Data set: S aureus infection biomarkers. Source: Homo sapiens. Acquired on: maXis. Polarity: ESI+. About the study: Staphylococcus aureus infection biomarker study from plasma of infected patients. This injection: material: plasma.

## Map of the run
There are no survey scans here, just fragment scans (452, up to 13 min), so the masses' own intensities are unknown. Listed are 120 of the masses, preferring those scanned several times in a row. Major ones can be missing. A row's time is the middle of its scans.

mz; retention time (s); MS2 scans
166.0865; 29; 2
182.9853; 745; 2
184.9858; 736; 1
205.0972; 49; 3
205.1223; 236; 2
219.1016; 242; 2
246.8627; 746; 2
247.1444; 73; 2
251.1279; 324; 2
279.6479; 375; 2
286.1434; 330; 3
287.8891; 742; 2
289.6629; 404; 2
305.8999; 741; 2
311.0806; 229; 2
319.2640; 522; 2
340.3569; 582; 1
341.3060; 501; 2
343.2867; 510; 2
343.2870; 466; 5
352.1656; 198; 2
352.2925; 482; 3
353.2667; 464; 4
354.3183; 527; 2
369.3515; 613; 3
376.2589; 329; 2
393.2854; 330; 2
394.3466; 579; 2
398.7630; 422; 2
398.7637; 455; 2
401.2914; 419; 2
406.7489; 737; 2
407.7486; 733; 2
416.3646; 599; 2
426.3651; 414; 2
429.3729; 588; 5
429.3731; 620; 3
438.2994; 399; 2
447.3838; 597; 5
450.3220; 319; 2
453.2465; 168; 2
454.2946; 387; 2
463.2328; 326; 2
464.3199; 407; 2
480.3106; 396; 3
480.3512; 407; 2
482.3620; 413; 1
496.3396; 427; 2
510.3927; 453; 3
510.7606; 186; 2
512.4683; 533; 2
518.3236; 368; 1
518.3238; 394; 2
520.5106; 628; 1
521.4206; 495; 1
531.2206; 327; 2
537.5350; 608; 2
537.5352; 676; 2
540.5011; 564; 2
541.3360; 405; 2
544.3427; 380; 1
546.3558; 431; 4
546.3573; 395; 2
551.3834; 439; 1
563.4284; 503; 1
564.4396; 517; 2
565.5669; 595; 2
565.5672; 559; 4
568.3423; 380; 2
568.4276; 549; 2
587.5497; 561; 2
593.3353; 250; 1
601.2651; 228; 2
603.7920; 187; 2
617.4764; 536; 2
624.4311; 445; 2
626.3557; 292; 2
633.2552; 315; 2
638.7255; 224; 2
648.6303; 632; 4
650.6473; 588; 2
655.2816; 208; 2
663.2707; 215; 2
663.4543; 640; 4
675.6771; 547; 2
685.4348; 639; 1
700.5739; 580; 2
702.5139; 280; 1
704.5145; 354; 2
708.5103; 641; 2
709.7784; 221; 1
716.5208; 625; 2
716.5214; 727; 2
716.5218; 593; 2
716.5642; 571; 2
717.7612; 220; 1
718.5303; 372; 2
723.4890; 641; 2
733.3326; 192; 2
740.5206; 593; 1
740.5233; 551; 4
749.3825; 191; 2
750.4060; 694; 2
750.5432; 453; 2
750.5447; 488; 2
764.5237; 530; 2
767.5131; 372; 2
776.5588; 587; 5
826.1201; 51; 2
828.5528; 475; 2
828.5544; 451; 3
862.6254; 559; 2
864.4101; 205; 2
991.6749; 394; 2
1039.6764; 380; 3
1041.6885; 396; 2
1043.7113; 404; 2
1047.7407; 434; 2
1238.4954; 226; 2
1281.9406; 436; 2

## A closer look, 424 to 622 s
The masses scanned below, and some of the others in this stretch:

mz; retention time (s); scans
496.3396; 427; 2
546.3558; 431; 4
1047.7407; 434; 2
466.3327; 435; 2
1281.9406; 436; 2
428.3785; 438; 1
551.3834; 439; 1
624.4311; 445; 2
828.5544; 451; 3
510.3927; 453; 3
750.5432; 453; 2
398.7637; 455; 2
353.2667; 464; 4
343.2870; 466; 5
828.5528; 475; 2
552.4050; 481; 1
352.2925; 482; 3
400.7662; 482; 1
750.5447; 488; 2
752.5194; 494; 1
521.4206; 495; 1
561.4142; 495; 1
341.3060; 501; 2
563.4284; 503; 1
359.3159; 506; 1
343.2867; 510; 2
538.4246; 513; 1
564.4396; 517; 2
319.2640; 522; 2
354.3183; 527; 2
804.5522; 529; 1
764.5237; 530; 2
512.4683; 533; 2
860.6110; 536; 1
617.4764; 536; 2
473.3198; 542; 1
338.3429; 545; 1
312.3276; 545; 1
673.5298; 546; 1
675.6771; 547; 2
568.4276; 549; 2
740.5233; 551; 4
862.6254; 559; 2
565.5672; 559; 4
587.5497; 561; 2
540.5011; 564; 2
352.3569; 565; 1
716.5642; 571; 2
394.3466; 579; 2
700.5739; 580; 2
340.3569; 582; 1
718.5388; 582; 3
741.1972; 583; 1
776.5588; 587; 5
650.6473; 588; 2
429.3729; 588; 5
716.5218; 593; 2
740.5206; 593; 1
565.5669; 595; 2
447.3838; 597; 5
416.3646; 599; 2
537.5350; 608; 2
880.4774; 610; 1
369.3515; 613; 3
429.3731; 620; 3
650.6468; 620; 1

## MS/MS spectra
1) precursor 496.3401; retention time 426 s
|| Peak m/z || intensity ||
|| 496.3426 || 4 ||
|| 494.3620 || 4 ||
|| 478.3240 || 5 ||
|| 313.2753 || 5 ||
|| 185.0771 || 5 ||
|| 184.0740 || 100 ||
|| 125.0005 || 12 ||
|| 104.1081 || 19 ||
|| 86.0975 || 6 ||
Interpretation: Fragments are those of a lysophosphatidylcholine. Mass fits LPC 16:0, C24H50NO7P, as [M+H]+.
Assigned peaks: 496.3426 = C24H51NO7P+ (precursor) | 313.2753 = C19H37O3+ | 184.0740 = C5H15NO4P+ | 125.0005 = C2H6O4P+ | 104.1081 = C5H14NO+ | 86.0975 = C5H12N+

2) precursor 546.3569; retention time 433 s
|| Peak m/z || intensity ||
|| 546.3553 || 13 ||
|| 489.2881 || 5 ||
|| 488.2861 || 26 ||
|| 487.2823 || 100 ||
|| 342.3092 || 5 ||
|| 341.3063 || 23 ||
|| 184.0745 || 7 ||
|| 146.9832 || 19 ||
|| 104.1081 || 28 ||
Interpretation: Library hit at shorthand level: LPC 18:0 | C26H54NO7P | [M+Na]+. Belongs to lysophosphatidylcholine.
Assigned peaks: 546.3553 = C26H54NNaO7P+ (precursor) | 487.2823 = C23H45NaO7P+ (C3H9N lost) | 341.3063 = C21H41O3+ | 104.1081 = C5H14NO+

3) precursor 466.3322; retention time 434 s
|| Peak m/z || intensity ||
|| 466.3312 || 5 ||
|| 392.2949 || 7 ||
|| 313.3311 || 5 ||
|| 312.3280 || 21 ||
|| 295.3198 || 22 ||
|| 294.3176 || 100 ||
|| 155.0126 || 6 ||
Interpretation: C23H49NO6P+; most likely C23H48NO6P as [M+H]+. No structure assigned. Confidence 0.98. Class: Glycerophospholipids.
Assigned peaks: 466.3312 = C23H49NO6P+ (precursor) | 392.2949 = C20H43NO4P+ (C3H6O2 lost) | 312.3280 = C20H42NO+ | 294.3176 = C20H40N+
Chance of each structure for C23H48NO6P [M+H]+: CCCCCCCCC=CCCCCCCCCNCCOP(=O)(O)OCC(O)CO (in silico) (0.09) | something else (0.91)

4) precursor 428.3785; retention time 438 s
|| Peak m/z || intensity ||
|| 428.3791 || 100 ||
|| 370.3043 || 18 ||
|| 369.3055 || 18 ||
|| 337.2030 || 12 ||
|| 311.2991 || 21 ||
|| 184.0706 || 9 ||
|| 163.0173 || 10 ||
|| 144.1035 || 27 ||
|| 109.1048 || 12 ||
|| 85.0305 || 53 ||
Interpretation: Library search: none. No formula scored well. Mass differences fit C3H9N to 369.3055. Small ions: 144.1035 C7H14NO2+.

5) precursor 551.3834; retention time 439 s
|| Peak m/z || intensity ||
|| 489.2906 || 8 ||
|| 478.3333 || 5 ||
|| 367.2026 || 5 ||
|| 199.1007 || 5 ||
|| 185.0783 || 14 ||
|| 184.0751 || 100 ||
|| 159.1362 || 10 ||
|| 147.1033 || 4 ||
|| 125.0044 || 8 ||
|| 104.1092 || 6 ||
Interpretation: Tentatively the lipid LPC 19:2 (C27H52NO7P, [M+NH4]+). Confidence 0.59.
Assigned peaks: 367.2026 = C15H32N2O6P+ | 147.1033 = C7H15O3+

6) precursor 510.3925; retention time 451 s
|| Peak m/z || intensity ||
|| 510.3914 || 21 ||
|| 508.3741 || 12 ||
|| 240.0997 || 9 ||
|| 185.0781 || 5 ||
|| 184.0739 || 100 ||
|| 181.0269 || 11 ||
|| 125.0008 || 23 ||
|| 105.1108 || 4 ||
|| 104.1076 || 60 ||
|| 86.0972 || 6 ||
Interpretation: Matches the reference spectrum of LPC O-18:0: C26H56NO6P, ion [M+H]+.
Assigned peaks: 510.3914 = C26H57NO6P+ (precursor) | 240.0997 = C8H19NO5P+ | 184.0739 = C5H15NO4P+ | 181.0269 = C5H10O5P+ | 125.0008 = C2H6O4P+ | 104.1076 = C5H14NO+

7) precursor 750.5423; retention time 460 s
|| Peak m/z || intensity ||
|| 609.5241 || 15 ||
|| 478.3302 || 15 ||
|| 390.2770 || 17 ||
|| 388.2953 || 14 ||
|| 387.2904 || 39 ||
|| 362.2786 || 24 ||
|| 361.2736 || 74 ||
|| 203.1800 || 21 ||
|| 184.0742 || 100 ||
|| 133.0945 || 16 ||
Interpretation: Composition C43H77NO7P+; not identified further. Confidence 0.94. Class: Glycerophospholipids.
Assigned peaks: 478.3302 = C24H49NO6P+ | 387.2904 = C25H39O3+ | 361.2736 = C23H37O3+ | 203.1800 = C15H23+ | 184.0742 = C5H15NO4P+

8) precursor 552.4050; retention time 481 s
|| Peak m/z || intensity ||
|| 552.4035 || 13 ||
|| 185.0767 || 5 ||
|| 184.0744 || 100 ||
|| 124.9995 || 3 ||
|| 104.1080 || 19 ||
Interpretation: Lipid: LPC 20:0 (C28H58NO7P, [M+H]+).
Assigned peaks: 552.4035 = C28H59NO7P+ (precursor) | 184.0744 = C5H15NO4P+ | 104.1080 = C5H14NO+

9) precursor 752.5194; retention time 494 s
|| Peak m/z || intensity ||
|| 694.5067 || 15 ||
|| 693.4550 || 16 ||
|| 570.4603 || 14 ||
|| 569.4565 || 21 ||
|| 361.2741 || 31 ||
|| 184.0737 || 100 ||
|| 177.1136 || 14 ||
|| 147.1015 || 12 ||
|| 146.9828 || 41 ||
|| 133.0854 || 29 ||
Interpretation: C42H75NO8P+; most likely C42H74NO8P as [M+H]+. No structure assigned. Confidence 0.76.
Assigned peaks: 693.4550 = C39H66O8P+ (C3H9N lost) | 361.2741 = C23H37O3+ | 184.0737 = C5H15NO4P+ | 147.1015 = C7H15O3+

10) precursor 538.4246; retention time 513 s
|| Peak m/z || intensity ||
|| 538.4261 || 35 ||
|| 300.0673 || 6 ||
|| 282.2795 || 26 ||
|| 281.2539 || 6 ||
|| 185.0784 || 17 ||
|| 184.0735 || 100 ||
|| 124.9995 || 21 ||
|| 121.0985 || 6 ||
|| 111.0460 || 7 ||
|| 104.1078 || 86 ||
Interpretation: Tentatively the lipid LPC O-20:0 (C28H60NO6P, [M+H]+). Confidence 0.66.
Assigned peaks: 538.4261 = C28H61NO6P+ (precursor) | 282.2795 = C18H36NO+ | 184.0735 = C5H15NO4P+ | 124.9995 = C2H6O4P+ | 104.1078 = C5H14NO+

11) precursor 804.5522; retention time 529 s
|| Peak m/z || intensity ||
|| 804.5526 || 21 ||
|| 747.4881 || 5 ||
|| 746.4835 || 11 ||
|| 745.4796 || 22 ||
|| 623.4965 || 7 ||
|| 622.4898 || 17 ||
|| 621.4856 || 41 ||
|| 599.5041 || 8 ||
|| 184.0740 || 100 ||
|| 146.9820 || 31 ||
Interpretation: Composition C44H80NNaO8P+; not identified further. Confidence 0.98.
Assigned peaks: 804.5526 = C44H80NNaO8P+ (precursor) | 745.4796 = C41H71NaO8P+ (C3H9N lost) | 146.9820 = C2H5NaO4P+

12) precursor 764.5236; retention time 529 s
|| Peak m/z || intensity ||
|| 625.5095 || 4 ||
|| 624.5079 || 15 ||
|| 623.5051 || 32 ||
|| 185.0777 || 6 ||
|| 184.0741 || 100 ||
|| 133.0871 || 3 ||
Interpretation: Composition C43H75NO8P+; not identified further. Confidence 0.99. Class: Glycerophospholipids.
Assigned peaks: 623.5051 = C41H67O4+ | 184.0741 = C5H15NO4P+

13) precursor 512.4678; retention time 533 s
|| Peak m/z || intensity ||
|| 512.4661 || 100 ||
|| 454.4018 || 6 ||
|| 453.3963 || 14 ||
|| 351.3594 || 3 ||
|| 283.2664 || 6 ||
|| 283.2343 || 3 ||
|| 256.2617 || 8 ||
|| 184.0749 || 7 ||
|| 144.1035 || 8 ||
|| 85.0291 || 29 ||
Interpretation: Fragments are those of a acylcarnitine. Mass fits CAR 24:0, C31H61NO4, as [M+H]+.
Assigned peaks: 512.4661 = C31H62NO4+ (precursor) | 453.3963 = C28H53O4+ (C3H9N lost) | 144.1035 = C7H14NO2+ | 85.0291 = C4H5O2+

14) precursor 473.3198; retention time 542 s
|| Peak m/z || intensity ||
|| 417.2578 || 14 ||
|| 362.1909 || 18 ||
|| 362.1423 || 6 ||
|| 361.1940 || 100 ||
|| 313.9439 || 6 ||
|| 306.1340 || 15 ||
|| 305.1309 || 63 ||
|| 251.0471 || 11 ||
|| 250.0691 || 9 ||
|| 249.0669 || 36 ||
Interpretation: C29H46O3P+; most likely C29H45O3P as [M+H]+. No structure assigned. Confidence 0.93. Class: Benzene and substituted derivatives.
Assigned peaks: 417.2578 = C25H38O3P+ (C4H8 lost) | 361.1940 = C21H30O3P+ | 305.1309 = C17H22O3P+ | 249.0669 = C13H14O3P+
Chance of each structure for C29H45O3P [M+H]+: CC(C)(C)c1ccc(OP(C)(=O)Oc2ccc(C(C)(C)C)cc2C(C)(C)C)c(C(C)(C)C)c1 (0.25) | bis(2,4-ditert-butylphenyl) methyl phosphite, COP(Oc1ccc(C(C)(C)C)cc1C(C)(C)C)Oc1ccc(C(C)(C)C)cc1C(C)(C)C (0.14) | Cc1cc(C(C)(C)C)c(OP(O)Oc2ccc(C(C)(C)C)cc2C(C)(C)C)c(C(C)(C)C)c1 (0.11) | something else (0.50)

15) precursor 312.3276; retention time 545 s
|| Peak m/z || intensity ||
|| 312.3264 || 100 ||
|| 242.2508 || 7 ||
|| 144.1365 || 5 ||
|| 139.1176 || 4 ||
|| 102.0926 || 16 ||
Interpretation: C20H42NO+; most likely C20H41NO as [M+H]+. No structure assigned. Confidence 0.92.
Assigned peaks: 312.3264 = C20H42NO+ (precursor) | 102.0926 = C5H12NO+
Chance of each structure for C20H41NO [M+H]+: N-pentadecylpentanamide, CCCCCCCCCCCCCCCNC(=O)CCCC (0.22) | amylamine-C15:0, CCCCCCCCCCCCCCC(=O)NCCCCC (0.06) | something else (0.72)

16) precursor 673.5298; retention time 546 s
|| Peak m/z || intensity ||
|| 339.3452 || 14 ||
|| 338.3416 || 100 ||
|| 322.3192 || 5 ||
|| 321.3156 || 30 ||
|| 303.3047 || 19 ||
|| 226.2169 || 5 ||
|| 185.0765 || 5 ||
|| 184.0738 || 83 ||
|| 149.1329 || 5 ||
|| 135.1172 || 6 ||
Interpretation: Lipid: SM 32:2;O2 (C37H73N2O6P, [M+H]+).
Assigned peaks: 338.3416 = C22H44NO+ | 321.3156 = C22H41O+ | 303.3047 = C22H39+ | 226.2169 = C14H28NO+ | 184.0738 = C5H15NO4P+ | 149.1329 = C11H17+ | 135.1172 = C10H15+

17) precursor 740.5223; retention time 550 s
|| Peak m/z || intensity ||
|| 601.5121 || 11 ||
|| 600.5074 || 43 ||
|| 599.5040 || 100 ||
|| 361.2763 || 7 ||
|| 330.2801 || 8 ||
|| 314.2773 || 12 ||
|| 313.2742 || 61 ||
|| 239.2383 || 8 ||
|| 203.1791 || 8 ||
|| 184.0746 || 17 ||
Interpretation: Composition C41H75NO8P+; not identified further. Confidence 1.00. Class: Glycerophospholipids.
Assigned peaks: 599.5040 = C39H67O4+ | 361.2763 = C23H37O3+ | 330.2801 = C22H36NO+ | 313.2742 = C19H37O3+ | 239.2383 = C16H31O+ | 203.1791 = C15H23+

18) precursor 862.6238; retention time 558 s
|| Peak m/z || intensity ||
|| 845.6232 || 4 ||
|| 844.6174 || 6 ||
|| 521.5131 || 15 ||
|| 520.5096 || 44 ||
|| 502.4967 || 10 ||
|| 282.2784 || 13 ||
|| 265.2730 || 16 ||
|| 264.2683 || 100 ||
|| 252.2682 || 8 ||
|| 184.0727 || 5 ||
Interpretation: [M+H]+ of Hex2Cer 18:1;O2/16:0, C46H87NO13; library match, given at the level the spectrum supports. Class: dihexosylceramide.
Assigned peaks: 844.6174 = C46H86NO12+ (H2O lost) | 520.5096 = C34H66NO2+ | 502.4967 = C34H64NO+ | 282.2784 = C18H36NO+ | 264.2683 = C18H34N+ | 252.2682 = C17H34N+

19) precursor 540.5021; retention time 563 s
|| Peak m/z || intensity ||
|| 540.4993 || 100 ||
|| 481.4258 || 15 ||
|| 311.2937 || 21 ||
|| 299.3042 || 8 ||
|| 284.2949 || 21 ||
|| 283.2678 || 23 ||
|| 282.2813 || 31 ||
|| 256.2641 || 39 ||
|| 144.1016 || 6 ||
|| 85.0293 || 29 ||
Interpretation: [M+H]+ of CAR 26:0, C33H65NO4 (rule-based lipid annotation).
Assigned peaks: 540.4993 = C33H66NO4+ (precursor) | 481.4258 = C30H57O4+ (C3H9N lost) | 311.2937 = C20H39O2+ | 284.2949 = C18H38NO+ | 282.2813 = C18H36NO+ | 256.2641 = C16H34NO+ | 144.1016 = C7H14NO2+ | 85.0293 = C4H5O2+

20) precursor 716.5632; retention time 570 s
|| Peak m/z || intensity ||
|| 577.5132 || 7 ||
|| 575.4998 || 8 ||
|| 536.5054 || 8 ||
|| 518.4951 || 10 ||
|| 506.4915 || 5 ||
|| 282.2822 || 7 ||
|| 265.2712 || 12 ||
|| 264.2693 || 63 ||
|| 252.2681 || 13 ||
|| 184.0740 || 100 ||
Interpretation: ether phosphatidylcholine; PC O-32:2; C40H78NO7P; [M+H]+.
Assigned peaks: 536.5054 = C34H66NO3+ | 518.4951 = C34H64NO2+ | 506.4915 = C33H64NO2+ | 282.2822 = C18H36NO+ | 264.2693 = C18H34N+ | 252.2681 = C17H34N+ | 184.0740 = C5H15NO4P+

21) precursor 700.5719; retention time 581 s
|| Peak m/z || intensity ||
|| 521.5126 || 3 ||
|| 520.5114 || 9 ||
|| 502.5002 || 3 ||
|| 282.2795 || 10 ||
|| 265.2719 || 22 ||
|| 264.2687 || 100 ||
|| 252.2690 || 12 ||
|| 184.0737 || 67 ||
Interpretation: [M+H]+ of HexCer 18:1;O2/16:0, C40H77NO8 (rule-based lipid annotation). Double-bond positions are not determined.
Assigned peaks: 520.5114 = C34H66NO2+ | 282.2795 = C18H36NO+ | 264.2687 = C18H34N+ | 252.2690 = C17H34N+

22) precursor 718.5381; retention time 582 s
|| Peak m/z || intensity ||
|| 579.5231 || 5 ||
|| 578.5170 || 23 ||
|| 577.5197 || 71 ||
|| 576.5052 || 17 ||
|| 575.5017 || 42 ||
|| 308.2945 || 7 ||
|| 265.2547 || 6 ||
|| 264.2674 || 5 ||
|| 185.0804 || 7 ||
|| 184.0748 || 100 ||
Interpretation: Composition C39H77NO8P+; not identified further. Confidence 0.99. Class: Glycerophospholipids.
Assigned peaks: 578.5170 = C36H68NO4+ | 577.5197 = C37H69O4+ | 575.5017 = C37H67O4+ | 308.2945 = C20H38NO+ | 265.2547 = C18H33O+ | 264.2674 = C18H34N+

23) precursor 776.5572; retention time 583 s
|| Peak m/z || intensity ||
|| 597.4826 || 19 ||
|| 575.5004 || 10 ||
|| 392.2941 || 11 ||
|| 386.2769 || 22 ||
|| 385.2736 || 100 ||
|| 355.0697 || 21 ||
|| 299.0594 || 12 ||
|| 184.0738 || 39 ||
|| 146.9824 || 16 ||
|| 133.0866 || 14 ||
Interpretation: Composition C45H79NO7P+; not identified further. Confidence 0.97. Class: Glycerophospholipids.
Assigned peaks: 184.0738 = C5H15NO4P+

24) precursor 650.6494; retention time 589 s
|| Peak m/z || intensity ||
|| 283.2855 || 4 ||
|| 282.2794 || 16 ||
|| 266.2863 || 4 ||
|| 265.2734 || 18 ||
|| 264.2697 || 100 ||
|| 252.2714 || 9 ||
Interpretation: C42H83NO3, [M+H]+: Cer 18:1;O2/24:0 or an isomer (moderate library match).
Assigned peaks: 282.2794 = C18H36NO+ | 264.2697 = C18H34N+ | 252.2714 = C17H34N+

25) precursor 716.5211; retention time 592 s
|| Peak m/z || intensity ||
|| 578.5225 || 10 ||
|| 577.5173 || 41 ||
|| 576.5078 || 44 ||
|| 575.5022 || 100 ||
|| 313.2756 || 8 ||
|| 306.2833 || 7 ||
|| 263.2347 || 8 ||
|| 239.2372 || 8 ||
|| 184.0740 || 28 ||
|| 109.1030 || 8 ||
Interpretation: Composition C39H75NO8P+; not identified further. Confidence 1.00. Class: Glycerophospholipids.
Assigned peaks: 575.5022 = C37H67O4+ | 313.2756 = C19H37O3+ | 239.2372 = C16H31O+ | 184.0740 = C5H15NO4P+

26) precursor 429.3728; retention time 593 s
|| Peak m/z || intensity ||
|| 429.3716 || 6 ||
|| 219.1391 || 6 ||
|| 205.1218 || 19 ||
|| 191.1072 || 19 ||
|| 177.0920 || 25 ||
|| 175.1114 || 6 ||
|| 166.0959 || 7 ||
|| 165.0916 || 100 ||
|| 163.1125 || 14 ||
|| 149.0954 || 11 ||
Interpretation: Composition C29H49O2+; not identified further. Confidence 0.99.
Assigned peaks: 429.3716 = C29H49O2+ (precursor) | 219.1391 = C14H19O2+ | 205.1218 = C13H17O2+ | 191.1072 = C12H15O2+ | 177.0920 = C11H13O2+ | 175.1114 = C12H15O+ | 165.0916 = C10H13O2+ | 163.1125 = C11H15O+ | 149.0954 = C10H13O+
Chance of each structure: Cc1c(C)c2c(c(C)c1O)C=CC(C)(CCCC(C)CCCC(C)CCCC(C)C)O2 as [M+H]+ (0.12) | Tocopherylquinone, CC1=C(C)C(=O)C(CCC(C)(O)CCCC(C)CCCC(C)CCCC(C)C)=C(C)C1=O as [M+H-H2O]+ (0.09) | Cc1c(C)c2c(c(C)c1O)CCC(C)(CCCC(C)CCCC(C)CCCC(C)(C)O)O2 as [M+H-H2O]+ (0.04) | 13-hydroxy-alpha-tocopherol, Cc1c(C)c2c(c(C)c1O)CCC(C)(CCCC(C)CCCC(C)CCCC(C)CO)O2 as [M+H-H2O]+ (0.03) | something else (0.72)

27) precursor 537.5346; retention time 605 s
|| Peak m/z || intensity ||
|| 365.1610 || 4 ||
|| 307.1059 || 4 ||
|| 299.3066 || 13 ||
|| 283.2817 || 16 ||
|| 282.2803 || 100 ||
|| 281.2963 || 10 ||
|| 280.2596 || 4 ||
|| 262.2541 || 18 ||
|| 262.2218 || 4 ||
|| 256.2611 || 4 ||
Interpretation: C34H69N2O2+; most likely C34H68N2O2 as [M+H]+. No structure assigned. Confidence 0.97.
Assigned peaks: 299.3066 = C18H39N2O+ | 282.2803 = C18H36NO+ | 281.2963 = C18H37N2+ | 262.2541 = C18H32N+
Chance of each structure for C34H68N2O2 [M+H]+: N-[2-(hexadecanoylamino)ethyl]hexadecanamide, CCCCCCCCCCCCCCCC(=O)NCCNC(=O)CCCCCCCCCCCCCCC (0.45) | 2-hexyl-N-[2-(2-hexyldecanoylamino)ethyl]decanamide, CCCCCCCCC(CCCCCC)C(=O)NCCNC(=O)C(CCCCCC)CCCCCCCC (0.04) | something else (0.51)

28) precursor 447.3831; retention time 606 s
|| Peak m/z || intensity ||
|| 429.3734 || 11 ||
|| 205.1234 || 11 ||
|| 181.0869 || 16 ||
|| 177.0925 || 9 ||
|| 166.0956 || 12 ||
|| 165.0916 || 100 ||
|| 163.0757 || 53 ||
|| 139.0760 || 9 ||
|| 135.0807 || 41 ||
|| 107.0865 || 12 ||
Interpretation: Composition C29H51O3+; not identified further. Confidence 1.00. Class: Prenol lipids.
Assigned peaks: 429.3734 = C29H49O2+ (H2O lost) | 205.1234 = C13H17O2+ | 181.0869 = C10H13O3+ | 177.0925 = C11H13O2+ | 165.0916 = C10H13O2+ | 163.0757 = C10H11O2+ | 139.0760 = C8H11O2+ | 135.0807 = C9H11O+ | 107.0865 = C8H11+

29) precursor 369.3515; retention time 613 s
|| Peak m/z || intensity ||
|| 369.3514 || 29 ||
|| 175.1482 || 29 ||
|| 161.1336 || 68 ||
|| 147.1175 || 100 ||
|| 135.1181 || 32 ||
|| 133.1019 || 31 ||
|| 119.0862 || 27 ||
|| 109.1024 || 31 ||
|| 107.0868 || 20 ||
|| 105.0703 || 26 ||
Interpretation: Composition C27H45+; not identified further. Confidence 1.00. Class: Steroids and steroid derivatives.
Assigned peaks: 369.3514 = C27H45+ (precursor) | 175.1482 = C13H19+ | 161.1336 = C12H17+ | 147.1175 = C11H15+ | 135.1181 = C10H15+ | 133.1019 = C10H13+ | 119.0862 = C9H11+ | 109.1024 = C8H13+ | 107.0868 = C8H11+ | 105.0703 = C8H9+

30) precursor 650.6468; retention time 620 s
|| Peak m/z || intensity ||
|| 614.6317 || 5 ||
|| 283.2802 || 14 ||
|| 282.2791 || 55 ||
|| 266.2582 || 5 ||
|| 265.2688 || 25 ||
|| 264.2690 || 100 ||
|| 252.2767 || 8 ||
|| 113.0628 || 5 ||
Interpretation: Cer 18:1;O2/24:0, C42H83NO3, [M+H]+; ceramide by its class-specific fragments.
Assigned peaks: 282.2791 = C18H36NO+ | 264.2690 = C18H34N+

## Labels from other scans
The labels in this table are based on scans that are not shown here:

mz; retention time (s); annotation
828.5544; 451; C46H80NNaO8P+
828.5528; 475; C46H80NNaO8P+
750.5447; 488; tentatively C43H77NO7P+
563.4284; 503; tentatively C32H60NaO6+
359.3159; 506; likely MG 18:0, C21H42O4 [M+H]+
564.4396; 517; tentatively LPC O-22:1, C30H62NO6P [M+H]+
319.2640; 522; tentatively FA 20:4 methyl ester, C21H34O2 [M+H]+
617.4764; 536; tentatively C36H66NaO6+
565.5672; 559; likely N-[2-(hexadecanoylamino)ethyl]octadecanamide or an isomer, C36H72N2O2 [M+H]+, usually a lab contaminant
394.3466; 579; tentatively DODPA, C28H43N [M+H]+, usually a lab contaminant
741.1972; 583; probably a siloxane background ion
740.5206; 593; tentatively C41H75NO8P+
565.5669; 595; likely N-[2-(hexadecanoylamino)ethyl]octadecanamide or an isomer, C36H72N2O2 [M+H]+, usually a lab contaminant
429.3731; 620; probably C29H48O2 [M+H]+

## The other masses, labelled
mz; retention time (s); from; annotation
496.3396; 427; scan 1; LPC 16:0, C24H50NO7P [M+H]+
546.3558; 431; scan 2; putatively LPC 18:0, C26H54NO7P [M+Na]+
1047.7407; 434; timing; probably [2M+H]+ of the molecule that gives 546.3558 (putatively LPC 18:0)
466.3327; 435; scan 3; probably C23H48NO6P [M+H]+
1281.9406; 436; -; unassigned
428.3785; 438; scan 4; unassigned
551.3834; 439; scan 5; tentatively LPC 19:2, C27H52NO7P [M+NH4]+
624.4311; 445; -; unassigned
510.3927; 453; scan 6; putatively LPC O-18:0, C26H56NO6P [M+H]+
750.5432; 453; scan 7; C43H77NO7P+
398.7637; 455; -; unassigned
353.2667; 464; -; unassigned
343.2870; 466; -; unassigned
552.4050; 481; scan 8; LPC 20:0, C28H58NO7P [M+H]+
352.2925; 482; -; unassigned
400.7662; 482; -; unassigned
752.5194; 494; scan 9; probably C42H74NO8P [M+H]+
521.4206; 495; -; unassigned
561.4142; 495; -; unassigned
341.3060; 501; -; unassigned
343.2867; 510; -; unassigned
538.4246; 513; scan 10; tentatively LPC O-20:0, C28H60NO6P [M+H]+
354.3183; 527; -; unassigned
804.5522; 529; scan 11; C44H80NNaO8P+
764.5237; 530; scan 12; C43H75NO8P+
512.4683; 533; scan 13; CAR 24:0, C31H61NO4 [M+H]+
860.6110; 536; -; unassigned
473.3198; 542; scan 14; probably C29H45O3P [M+H]+
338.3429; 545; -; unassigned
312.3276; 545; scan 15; probably C20H41NO [M+H]+
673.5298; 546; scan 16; SM 32:2;O2, C37H73N2O6P [M+H]+
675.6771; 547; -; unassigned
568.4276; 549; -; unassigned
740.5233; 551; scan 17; C41H75NO8P+
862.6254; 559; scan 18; putatively Hex2Cer 18:1;O2/16:0, C46H87NO13 [M+H]+
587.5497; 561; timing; probably [M+Na]+ of the molecule that gives 565.5672 (likely N-[2-(hexadecanoylamino)ethyl]octadecanamide or an isomer), usually a lab contaminant
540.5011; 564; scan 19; CAR 26:0, C33H65NO4 [M+H]+
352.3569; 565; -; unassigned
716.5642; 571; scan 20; PC O-32:2, C40H78NO7P [M+H]+
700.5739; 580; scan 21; HexCer 18:1;O2/16:0, C40H77NO8 [M+H]+
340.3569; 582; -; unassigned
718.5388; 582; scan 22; C39H77NO8P+
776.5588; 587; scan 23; C45H79NO7P+
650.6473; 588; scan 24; tentatively Cer 18:1;O2/24:0 or an isomer, C42H83NO3 [M+H]+
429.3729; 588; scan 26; C29H49O2+
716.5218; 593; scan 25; C39H75NO8P+
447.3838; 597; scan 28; C29H51O3+
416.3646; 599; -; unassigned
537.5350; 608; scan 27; probably C34H68N2O2 [M+H]+
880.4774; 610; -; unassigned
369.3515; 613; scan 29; C27H45+
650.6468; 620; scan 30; Cer 18:1;O2/24:0, C42H83NO3 [M+H]+

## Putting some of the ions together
- At 431 s, 2 masses probably come from one molecule, putatively LPC 18:0 (C26H54NO7P): 546.3558 [M+Na]+ and 1047.7407 [2M+H]+.
- At 559 s, 2 masses probably come from one molecule, likely N-[2-(hexadecanoylamino)ethyl]octadecanamide or an isomer (C36H72N2O2), usually a lab contaminant: 565.5672 [M+H]+ and 587.5497 [M+Na]+.